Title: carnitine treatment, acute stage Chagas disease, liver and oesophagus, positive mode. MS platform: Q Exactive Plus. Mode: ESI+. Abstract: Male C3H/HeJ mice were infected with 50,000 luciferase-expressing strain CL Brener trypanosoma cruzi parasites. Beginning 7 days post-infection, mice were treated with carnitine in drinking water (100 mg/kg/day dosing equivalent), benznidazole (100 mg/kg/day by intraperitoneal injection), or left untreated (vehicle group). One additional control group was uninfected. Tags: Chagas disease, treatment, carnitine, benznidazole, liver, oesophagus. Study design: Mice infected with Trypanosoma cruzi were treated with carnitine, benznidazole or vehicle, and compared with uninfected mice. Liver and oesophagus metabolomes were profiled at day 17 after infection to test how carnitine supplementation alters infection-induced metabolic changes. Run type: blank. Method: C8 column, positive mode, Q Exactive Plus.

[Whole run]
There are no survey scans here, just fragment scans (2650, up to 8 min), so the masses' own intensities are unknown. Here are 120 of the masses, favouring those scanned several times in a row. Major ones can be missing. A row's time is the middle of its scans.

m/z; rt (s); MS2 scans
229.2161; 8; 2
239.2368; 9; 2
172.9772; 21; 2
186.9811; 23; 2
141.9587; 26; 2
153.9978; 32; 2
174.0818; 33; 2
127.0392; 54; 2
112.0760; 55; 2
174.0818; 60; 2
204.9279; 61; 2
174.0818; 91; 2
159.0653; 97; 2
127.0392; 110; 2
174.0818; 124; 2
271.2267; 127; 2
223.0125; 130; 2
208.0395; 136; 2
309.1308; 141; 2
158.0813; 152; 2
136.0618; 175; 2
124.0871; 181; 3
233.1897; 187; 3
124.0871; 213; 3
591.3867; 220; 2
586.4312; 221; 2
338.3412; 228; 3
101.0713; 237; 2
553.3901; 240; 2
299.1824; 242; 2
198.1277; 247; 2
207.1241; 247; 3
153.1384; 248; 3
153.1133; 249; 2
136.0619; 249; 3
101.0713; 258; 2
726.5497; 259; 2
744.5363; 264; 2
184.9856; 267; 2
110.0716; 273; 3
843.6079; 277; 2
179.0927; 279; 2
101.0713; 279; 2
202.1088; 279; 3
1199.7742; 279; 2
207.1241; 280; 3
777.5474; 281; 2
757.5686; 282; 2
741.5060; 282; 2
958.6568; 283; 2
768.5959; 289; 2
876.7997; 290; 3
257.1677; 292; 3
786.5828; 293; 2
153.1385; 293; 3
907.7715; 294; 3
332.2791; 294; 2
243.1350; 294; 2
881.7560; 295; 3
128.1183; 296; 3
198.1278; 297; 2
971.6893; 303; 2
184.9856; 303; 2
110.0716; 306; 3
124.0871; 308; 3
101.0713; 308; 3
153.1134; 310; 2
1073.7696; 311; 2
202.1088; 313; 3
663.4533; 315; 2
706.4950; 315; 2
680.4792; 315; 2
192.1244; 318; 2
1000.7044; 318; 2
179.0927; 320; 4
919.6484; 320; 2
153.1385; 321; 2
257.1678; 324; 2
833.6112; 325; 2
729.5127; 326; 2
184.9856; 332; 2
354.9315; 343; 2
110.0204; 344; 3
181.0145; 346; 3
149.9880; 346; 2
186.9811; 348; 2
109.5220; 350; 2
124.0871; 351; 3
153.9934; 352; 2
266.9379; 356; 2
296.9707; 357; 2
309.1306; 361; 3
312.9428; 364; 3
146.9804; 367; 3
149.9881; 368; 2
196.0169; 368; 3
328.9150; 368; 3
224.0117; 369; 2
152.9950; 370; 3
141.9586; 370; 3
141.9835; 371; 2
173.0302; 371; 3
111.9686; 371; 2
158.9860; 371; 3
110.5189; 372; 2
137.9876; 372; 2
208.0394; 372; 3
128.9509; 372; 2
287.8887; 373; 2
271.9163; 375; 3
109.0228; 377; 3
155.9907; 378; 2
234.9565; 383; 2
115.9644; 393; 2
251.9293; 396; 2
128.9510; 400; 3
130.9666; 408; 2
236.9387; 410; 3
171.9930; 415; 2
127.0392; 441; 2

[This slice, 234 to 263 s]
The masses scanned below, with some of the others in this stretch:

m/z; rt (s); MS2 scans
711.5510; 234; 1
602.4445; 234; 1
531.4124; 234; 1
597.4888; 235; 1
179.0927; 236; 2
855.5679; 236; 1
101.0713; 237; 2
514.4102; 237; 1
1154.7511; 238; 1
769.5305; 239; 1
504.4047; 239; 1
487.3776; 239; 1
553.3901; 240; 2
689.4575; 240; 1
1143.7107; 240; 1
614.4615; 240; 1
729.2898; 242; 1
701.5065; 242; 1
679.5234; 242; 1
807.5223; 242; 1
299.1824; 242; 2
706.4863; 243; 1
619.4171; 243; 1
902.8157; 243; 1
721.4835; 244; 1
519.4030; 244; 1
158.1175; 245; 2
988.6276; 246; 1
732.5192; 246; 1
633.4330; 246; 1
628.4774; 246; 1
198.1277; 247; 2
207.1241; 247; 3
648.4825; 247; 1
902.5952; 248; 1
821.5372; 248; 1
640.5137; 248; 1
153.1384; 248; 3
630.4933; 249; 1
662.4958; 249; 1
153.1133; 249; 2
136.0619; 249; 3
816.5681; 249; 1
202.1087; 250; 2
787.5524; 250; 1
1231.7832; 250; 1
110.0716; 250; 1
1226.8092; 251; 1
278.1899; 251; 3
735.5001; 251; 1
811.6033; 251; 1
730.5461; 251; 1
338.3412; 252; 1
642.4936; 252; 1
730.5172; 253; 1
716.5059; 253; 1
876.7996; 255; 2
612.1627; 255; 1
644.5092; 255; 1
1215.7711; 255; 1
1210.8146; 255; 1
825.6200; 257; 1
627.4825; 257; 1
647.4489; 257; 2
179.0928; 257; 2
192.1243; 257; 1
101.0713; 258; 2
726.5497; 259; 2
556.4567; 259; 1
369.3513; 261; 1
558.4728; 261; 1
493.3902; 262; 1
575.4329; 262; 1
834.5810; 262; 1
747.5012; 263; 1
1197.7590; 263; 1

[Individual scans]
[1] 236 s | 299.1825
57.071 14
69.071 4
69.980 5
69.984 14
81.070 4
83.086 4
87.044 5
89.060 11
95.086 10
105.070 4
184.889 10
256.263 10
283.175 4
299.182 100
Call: Likely formula C14H28O5 ([M+Na]+, ion C14H28NaO5+). Confidence 0.77.
Annotated peaks:
- 57.071 C4H9+
- 69.071 C5H9+
- 81.070 C6H9+
- 83.086 C6H11+
- 87.044 C4H7O2+
- 89.060 C4H9O2+
- 95.086 C7H11+
- 105.070 C8H9+
- 299.182 precursor
Candidates for C14H28O5 [M+Na]+, with the chance of each:
- 2,3,14-trihydroxytetradecanoic acid, O=C(O)C(O)C(O)CCCCCCCCCCCO, p=10%
- other, p=90%

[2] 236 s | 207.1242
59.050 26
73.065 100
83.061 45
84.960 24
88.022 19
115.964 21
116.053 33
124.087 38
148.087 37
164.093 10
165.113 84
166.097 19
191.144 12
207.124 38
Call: Ion formula probably C10H15N4O+. Confidence 0.86.
Annotated peaks:
- 59.050 C3H7O+
- 73.065 C4H9O+
- 83.061 C4H7N2+
- 124.087 C6H10N3+
- 148.087 C8H10N3+
- 165.113 C8H13N4+
- 166.097 C8H12N3O+
- 207.124 precursor

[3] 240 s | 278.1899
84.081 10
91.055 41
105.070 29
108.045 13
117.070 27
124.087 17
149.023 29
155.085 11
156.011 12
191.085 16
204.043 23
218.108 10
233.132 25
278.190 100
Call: Ion formula C20H24N+; adduct and structure open. Confidence 1.00. Likely class: Dibenzocycloheptenes.
Annotated peaks:
- 84.081 C5H10N+
- 91.055 C7H7+
- 105.070 C8H9+
- 117.070 C9H9+
- 155.085 C12H11+
- 191.085 C15H11+
- 218.108 C17H14+•
- 233.132 C18H17+
- 278.190 precursor

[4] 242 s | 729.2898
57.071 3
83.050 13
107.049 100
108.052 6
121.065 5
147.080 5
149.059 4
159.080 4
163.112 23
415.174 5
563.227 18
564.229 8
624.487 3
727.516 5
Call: Tentatively O=C(CCc1ccc(O)cc1)OCC(COC(=O)CCc1ccc(O)cc1)(COC(=O)CCc1ccc(O)cc1)COC(=O)CCc1ccc(O)cc1 (C41H44O12, [M+H]+). Confidence 0.66.
Annotated peaks:
- 83.050 C5H7O+
- 107.049 C7H7O+
- 121.065 C8H9O+
- 147.080 C10H11O+
- 149.059 C9H9O2+
- 159.080 C11H11O+
- 163.112 C11H15O+
- 415.174 C23H27O7+
- 563.227 C32H35O9+
Candidates for C41H44O12 [M+H]+, with the chance of each:
- O=C(CCc1ccc(O)cc1)OCC(COC(=O)CCc1ccc(O)cc1)(COC(=O)CCc1ccc(O)cc1)COC(=O)CCc1ccc(O)cc1, p=66%
- other, p=34%

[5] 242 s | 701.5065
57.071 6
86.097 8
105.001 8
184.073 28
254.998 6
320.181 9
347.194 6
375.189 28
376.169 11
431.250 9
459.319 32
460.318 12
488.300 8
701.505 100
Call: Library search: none. No formula scored well. Small ions: 86.097 C5H12N+, 57.071 C4H9+.

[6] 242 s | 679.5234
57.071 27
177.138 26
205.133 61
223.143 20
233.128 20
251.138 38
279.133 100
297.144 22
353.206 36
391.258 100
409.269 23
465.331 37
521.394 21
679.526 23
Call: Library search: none. No formula scored well. Small ions: 57.071 C4H9+.

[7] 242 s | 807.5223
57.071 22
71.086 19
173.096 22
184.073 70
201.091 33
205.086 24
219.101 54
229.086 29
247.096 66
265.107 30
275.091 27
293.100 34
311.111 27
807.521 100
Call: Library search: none. No formula scored well. Small ions: 71.086 C5H11+, 57.071 C4H9+.

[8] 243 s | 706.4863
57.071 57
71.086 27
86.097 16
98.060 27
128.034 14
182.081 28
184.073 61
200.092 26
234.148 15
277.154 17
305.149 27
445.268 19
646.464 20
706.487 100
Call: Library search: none. No formula scored well. Losses from the precursor: C2H4O2 to 646.464. Small ions: 128.034 C5H6NO3+, 98.060 C5H8NO+, 86.097 C5H12N+, 71.086 C5H11+, 57.071 C4H9+.

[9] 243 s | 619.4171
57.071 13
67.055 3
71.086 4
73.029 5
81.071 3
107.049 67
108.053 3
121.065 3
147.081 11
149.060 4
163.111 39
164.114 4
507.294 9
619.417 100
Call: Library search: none. Candidate ion formulas, none certain: C31H59N2O10+ 0.25. Small ions: 107.049 C7H7O+, 81.071 C6H9+, 73.029 C3H5O2+, 71.086 C5H11+, 57.071 C4H9+.

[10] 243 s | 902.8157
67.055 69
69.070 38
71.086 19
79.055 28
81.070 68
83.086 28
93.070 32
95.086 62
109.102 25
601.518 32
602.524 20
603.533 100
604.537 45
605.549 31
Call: triacylglycerol; TG 54:3; C57H104O6; [M+NH4]+.
Annotated peaks:
- 67.055 C5H7+
- 69.070 C5H9+
- 71.086 C5H11+
- 79.055 C6H7+
- 81.070 C6H9+
- 83.086 C6H11+
- 93.070 C7H9+
- 95.086 C7H11+
- 109.102 C8H13+
- 601.518 C39H69O4+
- 603.533 C39H71O4+
- 605.549 C39H73O4+

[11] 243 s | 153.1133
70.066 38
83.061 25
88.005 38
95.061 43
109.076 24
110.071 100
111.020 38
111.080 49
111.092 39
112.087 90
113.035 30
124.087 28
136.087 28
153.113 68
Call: Ion formula C7H13N4+; adduct and structure open. Confidence 0.98.
Annotated peaks:
- 70.066 C4H8N+
- 83.061 C4H7N2+
- 95.061 C5H7N2+
- 109.076 C6H9N2+
- 110.071 C5H8N3+
- 111.092 C6H11N2+
- 112.087 C5H10N3+
- 124.087 C6H10N3+
- 136.087 C7H10N3+
- 153.113 precursor

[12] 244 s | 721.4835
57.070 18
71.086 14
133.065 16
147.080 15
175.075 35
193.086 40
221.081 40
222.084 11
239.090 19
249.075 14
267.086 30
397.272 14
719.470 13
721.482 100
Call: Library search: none. No formula scored well. Small ions: 71.086 C5H11+, 57.070 C4H9+.

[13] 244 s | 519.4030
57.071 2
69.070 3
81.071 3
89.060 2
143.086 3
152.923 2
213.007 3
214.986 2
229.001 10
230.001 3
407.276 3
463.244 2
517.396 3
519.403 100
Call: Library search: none. No formula scored well. Small ions: 143.086 C11H11+, 89.060 C4H9O2+, 81.071 C6H9+, 69.070 C5H9+, 57.071 C4H9+.

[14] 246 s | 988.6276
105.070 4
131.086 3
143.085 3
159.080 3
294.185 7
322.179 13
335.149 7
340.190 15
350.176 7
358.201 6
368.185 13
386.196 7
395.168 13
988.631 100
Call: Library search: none. No formula scored well. Small ions: 143.085 C11H11+, 131.086 C10H11+, 105.070 C8H9+.

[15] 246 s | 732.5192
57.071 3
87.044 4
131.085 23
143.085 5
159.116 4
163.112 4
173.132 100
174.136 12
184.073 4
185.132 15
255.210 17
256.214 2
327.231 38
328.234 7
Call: Tentatively CC(C)c1ccc2c(c1)CCC1C(C)(C(=O)OCCOCCOCCOC(=O)C3(C)CCCC4(C)c5ccc(C(C)C)cc5CCC34)CCCC21C (C46H66O6, [M+NH4]+). Confidence 0.64. Likely class: Prenol lipids.
Annotated peaks:
- 87.044 C4H7O2+
- 131.085 C10H11+
- 143.085 C11H11+
- 173.132 C13H17+
- 185.132 C14H17+
- 255.210 C19H27+
- 327.231 C22H31O2+
Candidates for C46H66O6 [M+NH4]+, with the chance of each:
- CC(C)c1ccc2c(c1)CCC1C(C)(C(=O)OCCOCCOCCOC(=O)C3(C)CCCC4(C)c5ccc(C(C)C)cc5CCC34)CCCC21C, p=64%
- other, p=36%

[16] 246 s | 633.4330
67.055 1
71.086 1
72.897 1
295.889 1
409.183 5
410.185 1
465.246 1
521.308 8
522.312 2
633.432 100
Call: Ion formula probably C35H62NaO8+. Confidence 0.89.
Annotated peaks:
- 67.055 C5H7+
- 71.086 C5H11+
- 409.183 C19H30NaO8+
- 465.246 C23H38NaO8+
- 521.308 C27H46NaO8+
- 633.432 precursor

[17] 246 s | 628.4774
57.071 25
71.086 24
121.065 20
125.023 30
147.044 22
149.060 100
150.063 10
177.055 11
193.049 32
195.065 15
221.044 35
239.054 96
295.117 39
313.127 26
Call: Likely formula C35H62O8 ([M+NH4]+, ion C35H66NO8+). Confidence 0.80.
Annotated peaks:
- 57.071 C4H9+
- 71.086 C5H11+
- 121.065 C8H9O+
- 125.023 C6H5O3+
- 147.044 C9H7O2+
- 149.060 C9H9O2+
- 177.055 C10H9O3+
- 193.049 C10H9O4+
- 195.065 C10H11O4+
- 221.044 C11H9O5+
- 239.054 C11H11O6+
- 295.117 C15H19O6+
- 313.127 C15H21O7+

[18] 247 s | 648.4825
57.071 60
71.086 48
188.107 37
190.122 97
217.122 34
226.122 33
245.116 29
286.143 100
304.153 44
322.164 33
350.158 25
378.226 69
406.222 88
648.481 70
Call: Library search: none. No formula scored well. Small ions: 71.086 C5H11+, 57.071 C4H9+.

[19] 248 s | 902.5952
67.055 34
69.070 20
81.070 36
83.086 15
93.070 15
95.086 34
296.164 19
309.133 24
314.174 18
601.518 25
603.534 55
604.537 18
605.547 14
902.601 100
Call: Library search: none. No formula scored well. Small ions: 95.086 C7H11+, 93.070 C7H9+, 83.086 C6H11+, 81.070 C6H9+, 69.070 C5H9+, 67.055 C5H7+.

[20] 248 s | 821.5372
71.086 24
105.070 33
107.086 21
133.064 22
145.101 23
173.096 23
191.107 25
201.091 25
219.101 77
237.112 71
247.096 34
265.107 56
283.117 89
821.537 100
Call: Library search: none. No formula scored well. Small ions: 145.101 C11H13+, 107.086 C8H11+, 105.070 C8H9+, 71.086 C5H11+.

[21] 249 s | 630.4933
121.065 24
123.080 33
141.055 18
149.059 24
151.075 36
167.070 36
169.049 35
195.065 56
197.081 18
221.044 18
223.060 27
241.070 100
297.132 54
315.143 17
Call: Likely formula C35H64O8 ([M+NH4]+, ion C35H68NO8+). Confidence 0.77.
Annotated peaks:
- 121.065 C8H9O+
- 123.080 C8H11O+
- 141.055 C7H9O3+
- 149.059 C9H9O2+
- 151.075 C9H11O2+
- 167.070 C9H11O3+
- 169.049 C8H9O4+
- 195.065 C10H11O4+
- 197.081 C10H13O4+
- 221.044 C11H9O5+
- 223.060 C11H11O5+
- 241.070 C11H13O6+
- 297.132 C15H21O6+
- 315.143 C15H23O7+

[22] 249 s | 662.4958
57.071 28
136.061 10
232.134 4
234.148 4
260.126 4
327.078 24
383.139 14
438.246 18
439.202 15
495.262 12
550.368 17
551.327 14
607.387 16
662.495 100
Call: Ion formula C37H69NNaO7+; adduct and structure open. This ion alone may not settle the call.

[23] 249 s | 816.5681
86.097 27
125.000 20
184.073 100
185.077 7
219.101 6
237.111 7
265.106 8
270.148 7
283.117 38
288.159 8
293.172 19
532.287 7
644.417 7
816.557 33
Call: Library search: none. No formula scored well. Small ions: 86.097 C5H12N+.

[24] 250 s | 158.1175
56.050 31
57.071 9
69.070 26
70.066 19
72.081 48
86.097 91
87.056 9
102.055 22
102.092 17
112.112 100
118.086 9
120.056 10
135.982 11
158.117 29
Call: Likely formula C8H15NO2 ([M+H]+, ion C8H16NO2+). Confidence 0.85.
Annotated peaks:
- 56.050 C3H6N+
- 57.071 C4H9+
- 69.070 C5H9+
- 70.066 C4H8N+
- 72.081 C4H10N+
- 86.097 C5H12N+
- 102.055 C4H8NO2+
- 102.092 C5H12NO+
- 112.112 C7H14N+
- 118.086 C5H12NO2+
- 158.117 precursor
Candidates for C8H15NO2 [M+H]+, with the chance of each:
- 2-(ethenylamino)-4-methylpentanoic acid, C=CNC(CC(C)C)C(=O)O, p=12%
- 2-methyl-4-(2-methylpropyl)-1,3-oxazolidin-5-one, CC(C)CC1NC(C)OC1=O, p=4%
- other, p=84%

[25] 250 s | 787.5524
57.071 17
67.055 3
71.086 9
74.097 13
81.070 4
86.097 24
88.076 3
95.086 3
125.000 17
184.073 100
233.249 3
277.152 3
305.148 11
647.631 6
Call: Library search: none. No formula scored well. Small ions: 86.097 C5H12N+, 74.097 C4H12N+, 71.086 C5H11+, 57.071 C4H9+.

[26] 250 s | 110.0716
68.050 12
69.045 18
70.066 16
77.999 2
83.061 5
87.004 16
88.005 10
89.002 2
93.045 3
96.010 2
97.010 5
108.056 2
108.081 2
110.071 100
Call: Ion formula C5H8N3+; adduct and structure open. Confidence 1.00.
Annotated peaks:
- 68.050 C4H6N+
- 69.045 C3H5N2+
- 70.066 C4H8N+
- 83.061 C4H7N2+
- 93.045 C5H5N2+
- 110.071 precursor

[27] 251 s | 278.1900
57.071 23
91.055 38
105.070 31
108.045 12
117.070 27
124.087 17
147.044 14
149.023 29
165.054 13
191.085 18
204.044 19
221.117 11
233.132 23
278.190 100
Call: Ion formula C20H24N+; adduct and structure open. Confidence 1.00. Likely class: Dibenzocycloheptenes.
Annotated peaks:
- 57.071 C4H9+
- 91.055 C7H7+
- 105.070 C8H9+
- 117.070 C9H9+
- 191.085 C15H11+
- 233.132 C18H17+
- 278.190 precursor

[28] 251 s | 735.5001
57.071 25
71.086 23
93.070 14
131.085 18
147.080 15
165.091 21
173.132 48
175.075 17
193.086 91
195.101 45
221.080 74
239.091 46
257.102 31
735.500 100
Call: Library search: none. Candidate ion formulas, none certain: C42H71O10+ 0.11. Small ions: 173.132 C13H17+, 131.085 C10H11+, 93.070 C7H9+, 71.086 C5H11+, 57.071 C4H9+.

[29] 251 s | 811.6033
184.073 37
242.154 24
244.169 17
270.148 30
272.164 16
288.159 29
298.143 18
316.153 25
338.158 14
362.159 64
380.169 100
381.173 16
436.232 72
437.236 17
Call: Ion formula probably C46H85NO8P+. The selected precursor is its M+1 isotope peak.

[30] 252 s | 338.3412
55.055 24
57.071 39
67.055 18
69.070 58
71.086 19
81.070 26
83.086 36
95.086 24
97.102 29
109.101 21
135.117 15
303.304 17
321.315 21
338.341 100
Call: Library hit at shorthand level: FA 22:1 amide | C22H43NO | [M+H]+. (fatty acid amide).
Annotated peaks:
- 55.055 C4H7+
- 57.071 C4H9+
- 69.070 C5H9+
- 71.086 C5H11+
- 81.070 C6H9+
- 83.086 C6H11+
- 95.086 C7H11+
- 97.102 C7H13+
- 109.101 C8H13+
- 135.117 C10H15+
- 303.304 C22H39+
- 321.315 C22H41O+
- 338.341 precursor

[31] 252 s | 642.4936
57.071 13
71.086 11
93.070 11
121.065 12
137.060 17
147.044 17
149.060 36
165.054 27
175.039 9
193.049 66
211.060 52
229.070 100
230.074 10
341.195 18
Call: Likely formula C36H64O8 ([M+NH4]+, ion C36H68NO8+). Confidence 0.76.
Annotated peaks:
- 57.071 C4H9+
- 71.086 C5H11+
- 93.070 C7H9+
- 121.065 C8H9O+
- 137.060 C8H9O2+
- 147.044 C9H7O2+
- 149.060 C9H9O2+
- 165.054 C9H9O3+
- 175.039 C10H7O3+
- 193.049 C10H9O4+
- 211.060 C10H11O5+
- 229.070 C10H13O6+
- 341.195 C18H29O6+

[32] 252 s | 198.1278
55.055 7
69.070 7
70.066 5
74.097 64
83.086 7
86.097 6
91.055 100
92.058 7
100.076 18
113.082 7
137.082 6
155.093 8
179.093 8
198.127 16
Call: Ion formula C14H16N+; adduct and structure open. Confidence 1.00. Likely class: Benzene and substituted derivatives.
Annotated peaks:
- 55.055 C4H7+
- 69.070 C5H9+
- 70.066 C4H8N+
- 83.086 C6H11+
- 91.055 C7H7+
- 198.127 precursor

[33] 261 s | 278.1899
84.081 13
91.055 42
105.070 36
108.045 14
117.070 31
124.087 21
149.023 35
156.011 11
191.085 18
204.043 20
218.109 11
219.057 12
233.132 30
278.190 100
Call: Ion formula C20H24N+; adduct and structure open. Confidence 1.00. Likely class: Dibenzocycloheptenes.
Annotated peaks:
- 84.081 C5H10N+
- 91.055 C7H7+
- 105.070 C8H9+
- 117.070 C9H9+
- 191.085 C15H11+
- 218.109 C17H14+•
- 233.132 C18H17+
- 278.190 precursor

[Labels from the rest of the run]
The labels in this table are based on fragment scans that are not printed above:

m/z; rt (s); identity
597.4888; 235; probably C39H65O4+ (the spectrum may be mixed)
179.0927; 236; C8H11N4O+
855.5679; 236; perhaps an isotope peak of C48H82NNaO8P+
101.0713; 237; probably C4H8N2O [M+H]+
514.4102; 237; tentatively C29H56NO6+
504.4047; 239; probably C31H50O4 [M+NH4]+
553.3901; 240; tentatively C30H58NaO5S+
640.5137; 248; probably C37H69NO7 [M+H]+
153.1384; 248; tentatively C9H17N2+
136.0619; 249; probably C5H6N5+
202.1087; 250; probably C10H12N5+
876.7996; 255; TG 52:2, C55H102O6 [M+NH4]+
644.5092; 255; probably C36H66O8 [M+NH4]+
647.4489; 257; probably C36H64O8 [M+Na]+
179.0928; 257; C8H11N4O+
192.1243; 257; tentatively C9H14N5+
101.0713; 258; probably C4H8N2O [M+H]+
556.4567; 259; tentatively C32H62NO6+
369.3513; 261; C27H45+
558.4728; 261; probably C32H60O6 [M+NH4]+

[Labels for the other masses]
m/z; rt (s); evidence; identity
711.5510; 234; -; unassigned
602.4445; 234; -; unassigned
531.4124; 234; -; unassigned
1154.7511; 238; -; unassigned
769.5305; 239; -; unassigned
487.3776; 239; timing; probably [M+H]+ of the molecule that gives 504.4047 (C31H50O4)
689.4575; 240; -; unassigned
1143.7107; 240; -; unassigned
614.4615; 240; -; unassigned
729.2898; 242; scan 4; tentatively O=C(CCc1ccc(O)cc1)OCC(COC(=O)CCc1ccc(O)cc1)(COC(=O)CCc1ccc(O)cc1)COC(=O)CCc1ccc(O)cc1, C41H44O12 [M+H]+, usually a lab contaminant
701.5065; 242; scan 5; unassigned
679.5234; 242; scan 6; unassigned
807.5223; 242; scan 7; unassigned
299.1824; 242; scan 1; probably C14H28O5 [M+Na]+
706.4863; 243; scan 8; unassigned
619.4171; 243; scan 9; unassigned
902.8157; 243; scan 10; TG 54:3, C57H104O6 [M+NH4]+
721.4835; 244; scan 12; unassigned
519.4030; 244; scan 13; unassigned
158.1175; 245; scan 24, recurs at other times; probably C8H15NO2 [M+H]+ (perhaps background, or a peak's tail)
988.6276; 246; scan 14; unassigned
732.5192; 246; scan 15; tentatively CC(C)c1ccc2c(c1)CCC1C(C)(C(=O)OCCOCCOCCOC(=O)C3(C)CCCC4(C)c5ccc(C(C)C)cc5CCC34)CCCC21C, C46H66O6 [M+NH4]+, usually a lab contaminant
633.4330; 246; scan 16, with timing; probably [M+Na]+ of the molecule that gives 628.4774 (C35H62O8)
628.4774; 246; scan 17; probably C35H62O8 [M+NH4]+
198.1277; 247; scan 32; C14H16N+
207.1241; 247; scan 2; tentatively C10H15N4O+
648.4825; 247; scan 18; unassigned
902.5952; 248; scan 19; unassigned
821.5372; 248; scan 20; unassigned
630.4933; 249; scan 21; probably C35H64O8 [M+NH4]+
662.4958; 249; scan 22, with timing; probably [M+Na]+ of the molecule that gives 640.5137 (C37H69NO7)
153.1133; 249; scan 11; C7H13N4+
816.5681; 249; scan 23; unassigned
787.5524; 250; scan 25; unassigned
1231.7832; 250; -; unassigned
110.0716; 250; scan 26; C5H8N3+
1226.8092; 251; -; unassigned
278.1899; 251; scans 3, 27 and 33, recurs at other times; C20H24N+ (perhaps background, or a peak's tail)
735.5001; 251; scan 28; unassigned
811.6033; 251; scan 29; perhaps an isotope peak of C46H85NO8P+
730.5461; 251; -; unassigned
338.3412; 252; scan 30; putatively FA 22:1 amide, C22H43NO [M+H]+, usually a lab contaminant
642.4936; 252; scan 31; probably C36H64O8 [M+NH4]+
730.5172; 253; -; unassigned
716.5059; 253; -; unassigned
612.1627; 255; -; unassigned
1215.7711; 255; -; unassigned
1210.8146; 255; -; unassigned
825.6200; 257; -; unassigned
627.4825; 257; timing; probably [M+H]+ of the molecule that gives 644.5092 (C36H66O8)
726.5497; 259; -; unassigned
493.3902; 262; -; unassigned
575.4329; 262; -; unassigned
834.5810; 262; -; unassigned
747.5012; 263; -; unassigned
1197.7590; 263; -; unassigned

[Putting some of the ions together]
- At 239 s, 2 masses probably come from one molecule, C31H50O4: 504.4047 [M+NH4]+ and 487.3776 [M+H]+.
- At 246 s, 2 masses probably come from one molecule, C35H62O8: 628.4774 [M+NH4]+ and 633.4330 [M+Na]+.
- At 248 s, 2 masses probably come from one molecule, C37H69NO7: 640.5137 [M+H]+ and 662.4958 [M+Na]+.
- At 255 s, 2 masses probably come from one molecule, C36H66O8: 644.5092 [M+NH4]+ and 627.4825 [M+H]+.